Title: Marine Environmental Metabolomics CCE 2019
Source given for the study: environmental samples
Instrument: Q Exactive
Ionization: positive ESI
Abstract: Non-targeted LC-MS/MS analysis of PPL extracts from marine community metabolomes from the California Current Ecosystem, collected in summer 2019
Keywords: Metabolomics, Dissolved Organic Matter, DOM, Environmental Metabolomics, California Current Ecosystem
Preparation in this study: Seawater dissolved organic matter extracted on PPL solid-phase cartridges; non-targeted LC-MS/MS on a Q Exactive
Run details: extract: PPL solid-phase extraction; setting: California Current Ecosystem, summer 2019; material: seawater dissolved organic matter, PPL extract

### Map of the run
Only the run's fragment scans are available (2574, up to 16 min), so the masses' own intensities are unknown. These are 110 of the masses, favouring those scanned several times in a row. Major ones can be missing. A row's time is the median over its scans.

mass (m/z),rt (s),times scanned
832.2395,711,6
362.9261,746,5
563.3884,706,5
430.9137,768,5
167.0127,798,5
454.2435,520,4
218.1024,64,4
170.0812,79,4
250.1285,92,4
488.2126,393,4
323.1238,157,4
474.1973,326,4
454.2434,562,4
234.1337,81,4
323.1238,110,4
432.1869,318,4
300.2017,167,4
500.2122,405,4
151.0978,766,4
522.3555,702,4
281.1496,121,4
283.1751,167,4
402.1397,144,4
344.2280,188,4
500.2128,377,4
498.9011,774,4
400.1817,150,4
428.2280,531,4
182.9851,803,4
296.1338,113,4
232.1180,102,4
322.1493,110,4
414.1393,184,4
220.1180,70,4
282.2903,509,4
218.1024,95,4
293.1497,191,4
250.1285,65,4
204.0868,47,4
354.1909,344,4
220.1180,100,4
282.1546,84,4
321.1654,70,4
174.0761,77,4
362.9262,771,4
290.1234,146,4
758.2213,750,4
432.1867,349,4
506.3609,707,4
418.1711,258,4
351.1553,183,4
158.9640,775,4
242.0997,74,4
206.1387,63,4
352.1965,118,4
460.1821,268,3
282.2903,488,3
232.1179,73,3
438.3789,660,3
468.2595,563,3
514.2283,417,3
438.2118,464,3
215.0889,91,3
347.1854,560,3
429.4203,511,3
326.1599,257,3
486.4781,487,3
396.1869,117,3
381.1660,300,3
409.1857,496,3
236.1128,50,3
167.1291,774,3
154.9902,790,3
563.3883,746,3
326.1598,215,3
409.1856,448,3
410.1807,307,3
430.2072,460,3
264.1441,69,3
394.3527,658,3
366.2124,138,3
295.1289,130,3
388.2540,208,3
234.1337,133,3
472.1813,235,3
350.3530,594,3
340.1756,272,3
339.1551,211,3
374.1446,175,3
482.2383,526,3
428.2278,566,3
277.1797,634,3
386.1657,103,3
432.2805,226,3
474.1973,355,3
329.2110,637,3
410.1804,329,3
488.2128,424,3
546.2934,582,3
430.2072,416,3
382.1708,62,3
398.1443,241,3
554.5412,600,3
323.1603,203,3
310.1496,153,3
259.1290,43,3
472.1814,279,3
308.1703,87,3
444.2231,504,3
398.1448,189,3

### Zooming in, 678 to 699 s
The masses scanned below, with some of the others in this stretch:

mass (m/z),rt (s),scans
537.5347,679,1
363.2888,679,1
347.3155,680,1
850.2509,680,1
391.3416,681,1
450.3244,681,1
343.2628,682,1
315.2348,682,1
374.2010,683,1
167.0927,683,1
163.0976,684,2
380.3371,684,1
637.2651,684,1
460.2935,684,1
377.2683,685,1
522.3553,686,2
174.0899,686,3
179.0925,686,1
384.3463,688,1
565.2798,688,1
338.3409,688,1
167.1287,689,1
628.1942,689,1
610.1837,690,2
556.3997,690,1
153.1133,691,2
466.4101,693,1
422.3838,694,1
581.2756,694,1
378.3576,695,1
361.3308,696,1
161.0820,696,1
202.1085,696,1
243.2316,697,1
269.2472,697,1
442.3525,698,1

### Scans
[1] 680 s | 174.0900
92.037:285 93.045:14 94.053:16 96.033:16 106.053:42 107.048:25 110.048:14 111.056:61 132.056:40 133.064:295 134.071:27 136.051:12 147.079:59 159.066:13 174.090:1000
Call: Mass differences fit HCN to 147.079. Small ions: 134.071 C7H8N3+, 132.056 C7H6N3+.

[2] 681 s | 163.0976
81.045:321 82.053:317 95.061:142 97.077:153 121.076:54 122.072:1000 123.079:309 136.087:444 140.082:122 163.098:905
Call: The ion is C8H11N4+.
Annotated peaks:
  163.098 = C8H11N4+ (precursor)
  136.087 = C7H10N3+ loss of HCN
  123.079 = C6H9N3+•
  122.072 = C6H8N3+ loss of C2H3N
  121.076 = C7H9N2+ loss of CH2N2
  97.077 = C5H9N2+ loss of C3H2N2
  95.061 = C5H7N2+ loss of C3H4N2
  81.045 = C4H5N2+ loss of C4H6N2

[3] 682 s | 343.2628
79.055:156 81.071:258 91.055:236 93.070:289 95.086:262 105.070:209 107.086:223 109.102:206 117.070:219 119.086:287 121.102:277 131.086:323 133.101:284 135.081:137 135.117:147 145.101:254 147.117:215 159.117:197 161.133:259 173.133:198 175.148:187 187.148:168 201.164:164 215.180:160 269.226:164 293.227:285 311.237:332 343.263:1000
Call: The ion is C23H35O2+. Class: Fatty Acyls.
Annotated peaks:
  343.263 = C23H35O2+ (precursor)
  293.227 = C22H29+
  269.226 = C20H29+ loss of C3H6O2
  215.180 = C16H23+
  201.164 = C15H21+
  187.148 = C14H19+
  175.148 = C13H19+
  173.133 = C13H17+
  161.133 = C12H17+
  159.117 = C12H15+
  147.117 = C11H15+
  145.101 = C11H13+
  135.117 = C10H15+
  135.081 = C9H11O+
  133.101 = C10H13+
  131.086 = C10H11+
  121.102 = C9H13+
  119.086 = C9H11+
  117.070 = C9H9+
  109.102 = C8H13+
  107.086 = C8H11+
  105.070 = C8H9+
  95.086 = C7H11+
  93.070 = C7H9+
  91.055 = C7H7+
  81.071 = C6H9+
  79.055 = C6H7+

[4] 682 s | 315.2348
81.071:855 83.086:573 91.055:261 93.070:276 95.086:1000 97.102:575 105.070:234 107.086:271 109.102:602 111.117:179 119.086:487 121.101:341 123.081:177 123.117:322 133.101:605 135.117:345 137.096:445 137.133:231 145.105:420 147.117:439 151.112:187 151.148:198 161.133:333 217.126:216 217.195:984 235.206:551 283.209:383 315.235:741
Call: Mass differences fit CH4O to 283.209. Tentative formulas, best first: C18H35O2S+, score 0.80. If C18H35O2S+: assigned ions: 235.206 C16H27O+, 217.195 C16H25+, 217.126 C11H21O2S+, 161.133 C12H17+, 151.148 C11H19+, 151.112 C10H15O+, 147.117 C11H15+, 145.105 C8H17S+, 137.133 C10H17+, 137.096 C9H13O+, 135.117 C10H15+, 133.101 C10H13+, 123.117 C9H15+, 123.081 C8H11O+, 121.101 C9H13+, 119.086 C9H11+, 111.117 C8H15+, 109.102 C8H13+, 107.086 C8H11+, 105.070 C8H9+, 97.102 C7H13+, 95.086 C7H11+, 93.070 C7H9+, 91.055 C7H7+, 83.086 C6H11+, 81.071 C6H9+.

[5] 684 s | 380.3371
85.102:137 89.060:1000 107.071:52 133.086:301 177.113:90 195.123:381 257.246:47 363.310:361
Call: Likely 3,6,9,12-Tetraoxatetracosan-1-ol, CCCCCCCCCCCCOCCOCCOCCOCCO or a close isomer (C20H42O5, [M+NH4]+). Class: Organooxygen compounds.
Annotated peaks:
  195.123 = C8H19O5+
  107.071 = C4H11O3+
  85.102 = C6H13+

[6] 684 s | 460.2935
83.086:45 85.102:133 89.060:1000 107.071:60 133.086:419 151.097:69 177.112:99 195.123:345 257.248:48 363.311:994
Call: Likely CCCCCCCCCCCCOCCOCCOCCOCCOS(=O)(=O)O or a close isomer (C20H42O8S, [M+NH4]+). Class: Organic sulfuric acids and derivatives.
Annotated peaks:
  363.311 = C20H43O5+ loss of H3NO3S
  257.248 = C16H33O2+
  195.123 = C8H19O5+
  177.112 = C8H17O4+
  151.097 = C6H15O4+
  133.086 = C6H13O3+
  107.071 = C4H11O3+
  89.060 = C4H9O2+
  85.102 = C6H13+
  83.086 = C6H11+

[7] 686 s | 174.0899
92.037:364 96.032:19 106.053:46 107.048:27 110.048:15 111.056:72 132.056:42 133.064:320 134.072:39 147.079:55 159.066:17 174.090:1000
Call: Mass differences fit HCN to 147.079. Small ions: 134.072 C7H8N3+, 132.056 C7H6N3+.

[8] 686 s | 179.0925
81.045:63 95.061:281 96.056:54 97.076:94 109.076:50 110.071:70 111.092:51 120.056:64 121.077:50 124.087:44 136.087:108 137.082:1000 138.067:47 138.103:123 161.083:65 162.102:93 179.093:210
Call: Ion C8H11N4O+, likely [M+H]+ of C8H10N4O; structure open.
Annotated peaks:
  179.093 = C8H11N4O+ (precursor)
  161.083 = C8H9N4+ loss of H2O
  138.067 = C6H8N3O+ loss of C2H3N
  137.082 = C6H9N4+ loss of C2H2O
  136.087 = C7H10N3+ loss of HNCO
  124.087 = C6H10N3+ loss of C2HNO
  121.077 = C7H9N2+ loss of CH2N2O
  120.056 = C6H6N3+ loss of C2H5NO
  111.092 = C6H11N2+ loss of C2N2O
  110.071 = C5H8N3+ loss of C3H3NO
  109.076 = C6H9N2+ loss of C2H2N2O
  97.076 = C5H9N2+ loss of C3H2N2O
  96.056 = C4H6N3+ loss of C4H5NO
  95.061 = C5H7N2+ loss of C3H4N2O
  81.045 = C4H5N2+ loss of C4H6N2O

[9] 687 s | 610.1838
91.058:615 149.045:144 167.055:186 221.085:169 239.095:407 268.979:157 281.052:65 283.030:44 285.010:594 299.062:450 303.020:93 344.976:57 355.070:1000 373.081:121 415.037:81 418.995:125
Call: Reads as siloxane background ion.

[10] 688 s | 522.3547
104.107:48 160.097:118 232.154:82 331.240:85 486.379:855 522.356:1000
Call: Mass differences fit HCl to 486.379. Small ions: 160.097 C7H14NO3+, 104.107 C5H14NO+.

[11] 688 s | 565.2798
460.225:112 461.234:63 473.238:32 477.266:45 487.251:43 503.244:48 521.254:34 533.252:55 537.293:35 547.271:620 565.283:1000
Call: Ion C34H37N4O4+, likely [M+H]+ of C34H36N4O4; structure open. Class: Tetrapyrroles and derivatives.
Annotated peaks:
  565.283 = C34H37N4O4+ (precursor)
  547.271 = C34H35N4O3+ loss of H2O
  487.251 = C32H31N4O+ loss of C2H6O3
  477.266 = C31H33N4O+ loss of C3H4O3
  461.234 = C30H29N4O+
  460.225 = C27H30N3O4+
Candidates for C34H36N4O4 [M+H]+, with the chance of each:
  C=Cc1c(C)c2cc3nc(c4c5nc(cc6[nH]c(cc1[nH]2)c(C)c6CC)C(C)=C5COC4=O)C(CCC(=O)OC)C3C, p=16%
  C=Cc1c2[nH]c(c1C)C=C1NC(=C3c4[nH]c(c(C)c4C(=O)C3C(=O)OC)C=c3[nH]c(c(C=O)c3CC)=C2)C(CC)C1C, p=6%
  C=Cc1c2[nH]c(c1C)C=C1NC(=C3c4[nH]c(c(C)c4C(=O)C3C=O)C=c3[nH]c(c(C)c3CC)=C2)C(CCC(=O)O)C1C, p=6%
  other, p=72%

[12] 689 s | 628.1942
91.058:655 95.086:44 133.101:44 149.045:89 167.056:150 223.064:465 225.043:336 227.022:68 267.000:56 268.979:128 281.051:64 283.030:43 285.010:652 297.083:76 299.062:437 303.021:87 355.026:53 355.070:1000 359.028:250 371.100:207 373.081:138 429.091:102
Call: Reads as siloxane background ion.

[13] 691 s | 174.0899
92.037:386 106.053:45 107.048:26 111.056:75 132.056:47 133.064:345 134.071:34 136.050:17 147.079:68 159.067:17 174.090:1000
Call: Mass differences fit HCN to 147.079. Small ions: 134.071 C7H8N3+, 132.056 C7H6N3+.

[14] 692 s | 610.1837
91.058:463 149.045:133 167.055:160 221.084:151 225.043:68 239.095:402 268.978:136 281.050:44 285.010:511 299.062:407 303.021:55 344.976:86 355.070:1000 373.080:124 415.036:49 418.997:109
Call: Reads as siloxane background ion.

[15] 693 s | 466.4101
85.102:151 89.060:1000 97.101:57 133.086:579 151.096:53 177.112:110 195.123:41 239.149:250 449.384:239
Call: Tentatively CCCCCCCCCCCCCCCOCCOCCOCCOCCOCCO or a related isomer (C25H52O6, [M+NH4]+). Class: Organooxygen compounds.
Annotated peaks:
  449.384 = C25H53O6+ loss of NH3
  239.149 = C10H23O6+
  195.123 = C8H19O5+
  151.096 = C6H15O4+
  97.101 = C7H13+
  85.102 = C6H13+

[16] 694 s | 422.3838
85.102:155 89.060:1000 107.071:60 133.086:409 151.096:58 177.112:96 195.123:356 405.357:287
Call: Tentatively 2-[2-[2-(2-pentadecoxyethoxy)ethoxy]ethoxy]ethanol, CCCCCCCCCCCCCCCOCCOCCOCCOCCO or a related isomer (C23H48O5, [M+NH4]+). Class: Organooxygen compounds.
Annotated peaks:
  405.357 = C23H49O5+ loss of NH3
  195.123 = C8H19O5+
  151.096 = C6H15O4+
  107.071 = C4H11O3+
  85.102 = C6H13+

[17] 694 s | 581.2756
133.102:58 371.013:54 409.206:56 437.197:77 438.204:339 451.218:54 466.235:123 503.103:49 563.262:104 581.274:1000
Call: Ion formula probably C34H37N4O5+.
Annotated peaks:
  581.274 = C34H37N4O5+ (precursor)
  466.235 = C26H32N3O5+
  451.218 = C33H27N2+
  438.204 = C24H28N3O5+
  437.197 = C24H27N3O5+•
  409.206 = C28H27NO2+•
  133.102 = C10H13+

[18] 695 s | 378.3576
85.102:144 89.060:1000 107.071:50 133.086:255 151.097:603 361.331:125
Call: Tentatively 2-[2-(2-pentadecoxyethoxy)ethoxy]ethanol, CCCCCCCCCCCCCCCOCCOCCOCCO or a related isomer (C21H44O4, [M+NH4]+).
Annotated peaks:
  361.331 = C21H45O4+ loss of NH3
  151.097 = C6H15O4+
  107.071 = C4H11O3+
  85.102 = C6H13+

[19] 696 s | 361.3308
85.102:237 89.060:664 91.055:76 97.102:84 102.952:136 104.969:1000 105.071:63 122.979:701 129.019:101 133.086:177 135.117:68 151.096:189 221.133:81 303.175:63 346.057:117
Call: Elutes with scan 18, and together they fit one molecule, C21H44O4, as [M+NH4]+ there and [M+H]+ here. The ion is then C21H45O4+.

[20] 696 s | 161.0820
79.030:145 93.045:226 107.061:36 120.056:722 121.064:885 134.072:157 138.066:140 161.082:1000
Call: The ion is C8H9N4+.
Annotated peaks:
  161.082 = C8H9N4+ (precursor)
  134.072 = C7H8N3+ loss of HCN
  121.064 = C6H7N3+•
  120.056 = C6H6N3+ loss of C2H3N
  107.061 = C6H7N2+ loss of C2H2N2
  93.045 = C5H5N2+ loss of C3H4N2
  79.030 = C4H3N2+ loss of C4H6N2

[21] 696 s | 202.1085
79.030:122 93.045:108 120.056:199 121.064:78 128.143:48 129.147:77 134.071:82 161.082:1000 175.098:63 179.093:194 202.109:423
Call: The ion is C10H12N5+.
Annotated peaks:
  202.109 = C10H12N5+ (precursor)
  175.098 = C9H11N4+ loss of HCN
  161.082 = C8H9N4+ loss of C2H3N
  134.071 = C7H8N3+ loss of C3H4N2
  120.056 = C6H6N3+ loss of C4H6N2
  93.045 = C5H5N2+
  79.030 = C4H3N2+

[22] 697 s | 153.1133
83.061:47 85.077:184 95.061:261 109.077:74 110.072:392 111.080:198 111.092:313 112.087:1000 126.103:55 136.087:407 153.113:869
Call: The ion is C7H13N4+.
Annotated peaks:
  153.113 = C7H13N4+ (precursor)
  136.087 = C7H10N3+ loss of NH3
  126.103 = C6H12N3+ loss of HCN
  112.087 = C5H10N3+ loss of C2H3N
  111.092 = C6H11N2+ loss of CH2N2
  110.072 = C5H8N3+ loss of C2H5N
  109.077 = C6H9N2+ loss of CH4N2
  95.061 = C5H7N2+ loss of C2H6N2
  85.077 = C4H9N2+ loss of C3H4N2
  83.061 = C4H7N2+ loss of C3H6N2

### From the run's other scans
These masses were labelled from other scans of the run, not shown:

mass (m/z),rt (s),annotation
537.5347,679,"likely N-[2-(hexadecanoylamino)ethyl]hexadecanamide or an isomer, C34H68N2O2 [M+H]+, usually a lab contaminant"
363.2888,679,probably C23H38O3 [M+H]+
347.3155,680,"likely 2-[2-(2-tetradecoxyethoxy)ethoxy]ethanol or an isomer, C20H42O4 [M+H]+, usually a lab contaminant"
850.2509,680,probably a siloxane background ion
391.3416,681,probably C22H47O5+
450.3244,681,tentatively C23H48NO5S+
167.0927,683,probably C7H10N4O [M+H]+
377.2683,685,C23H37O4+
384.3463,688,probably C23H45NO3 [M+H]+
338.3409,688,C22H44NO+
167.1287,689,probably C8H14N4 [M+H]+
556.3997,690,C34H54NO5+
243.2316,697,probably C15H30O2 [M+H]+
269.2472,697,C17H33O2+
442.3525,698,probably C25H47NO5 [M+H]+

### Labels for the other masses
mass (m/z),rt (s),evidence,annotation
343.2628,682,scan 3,C23H35O2+
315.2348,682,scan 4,unknown
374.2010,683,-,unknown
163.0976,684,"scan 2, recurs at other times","C8H11N4+ (perhaps background, or a peak's tail)"
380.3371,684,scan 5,"likely 3,6,9,12-Tetraoxatetracosan-1-ol or an isomer, C20H42O5 [M+NH4]+, usually a lab contaminant"
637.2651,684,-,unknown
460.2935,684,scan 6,"likely CCCCCCCCCCCCOCCOCCOCCOCCOS(=O)(=O)O or an isomer, C20H42O8S [M+NH4]+, usually a lab contaminant"
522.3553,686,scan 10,unknown
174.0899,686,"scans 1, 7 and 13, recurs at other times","unknown (perhaps background, or a peak's tail)"
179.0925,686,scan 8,probably C8H10N4O [M+H]+
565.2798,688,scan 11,probably C34H36N4O4 [M+H]+
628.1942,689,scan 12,probably a siloxane background ion
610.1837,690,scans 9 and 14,probably a siloxane background ion
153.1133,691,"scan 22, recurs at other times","C7H13N4+ (perhaps background, or a peak's tail)"
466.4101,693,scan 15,"tentatively CCCCCCCCCCCCCCCOCCOCCOCCOCCOCCO or an isomer, C25H52O6 [M+NH4]+, usually a lab contaminant"
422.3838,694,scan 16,"tentatively 2-[2-[2-(2-pentadecoxyethoxy)ethoxy]ethoxy]ethanol or an isomer, C23H48O5 [M+NH4]+, usually a lab contaminant"
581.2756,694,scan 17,tentatively C34H37N4O5+
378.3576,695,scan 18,"tentatively 2-[2-(2-pentadecoxyethoxy)ethoxy]ethanol or an isomer, C21H44O4 [M+NH4]+, usually a lab contaminant"
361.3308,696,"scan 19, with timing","probably [M+H]+ of the molecule that gives 378.3576 (tentatively 2-[2-(2-pentadecoxyethoxy)ethoxy]ethanol or an isomer), usually a lab contaminant"
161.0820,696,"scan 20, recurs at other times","C8H9N4+ (perhaps background, or a peak's tail)"
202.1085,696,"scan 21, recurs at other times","C10H12N5+ (perhaps background, or a peak's tail)"

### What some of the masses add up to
- At 695 s, 2 masses probably come from one molecule, tentatively 2-[2-(2-pentadecoxyethoxy)ethoxy]ethanol or an isomer (C21H44O4), usually a lab contaminant: 378.3576 [M+NH4]+ and 361.3308 [M+H]+.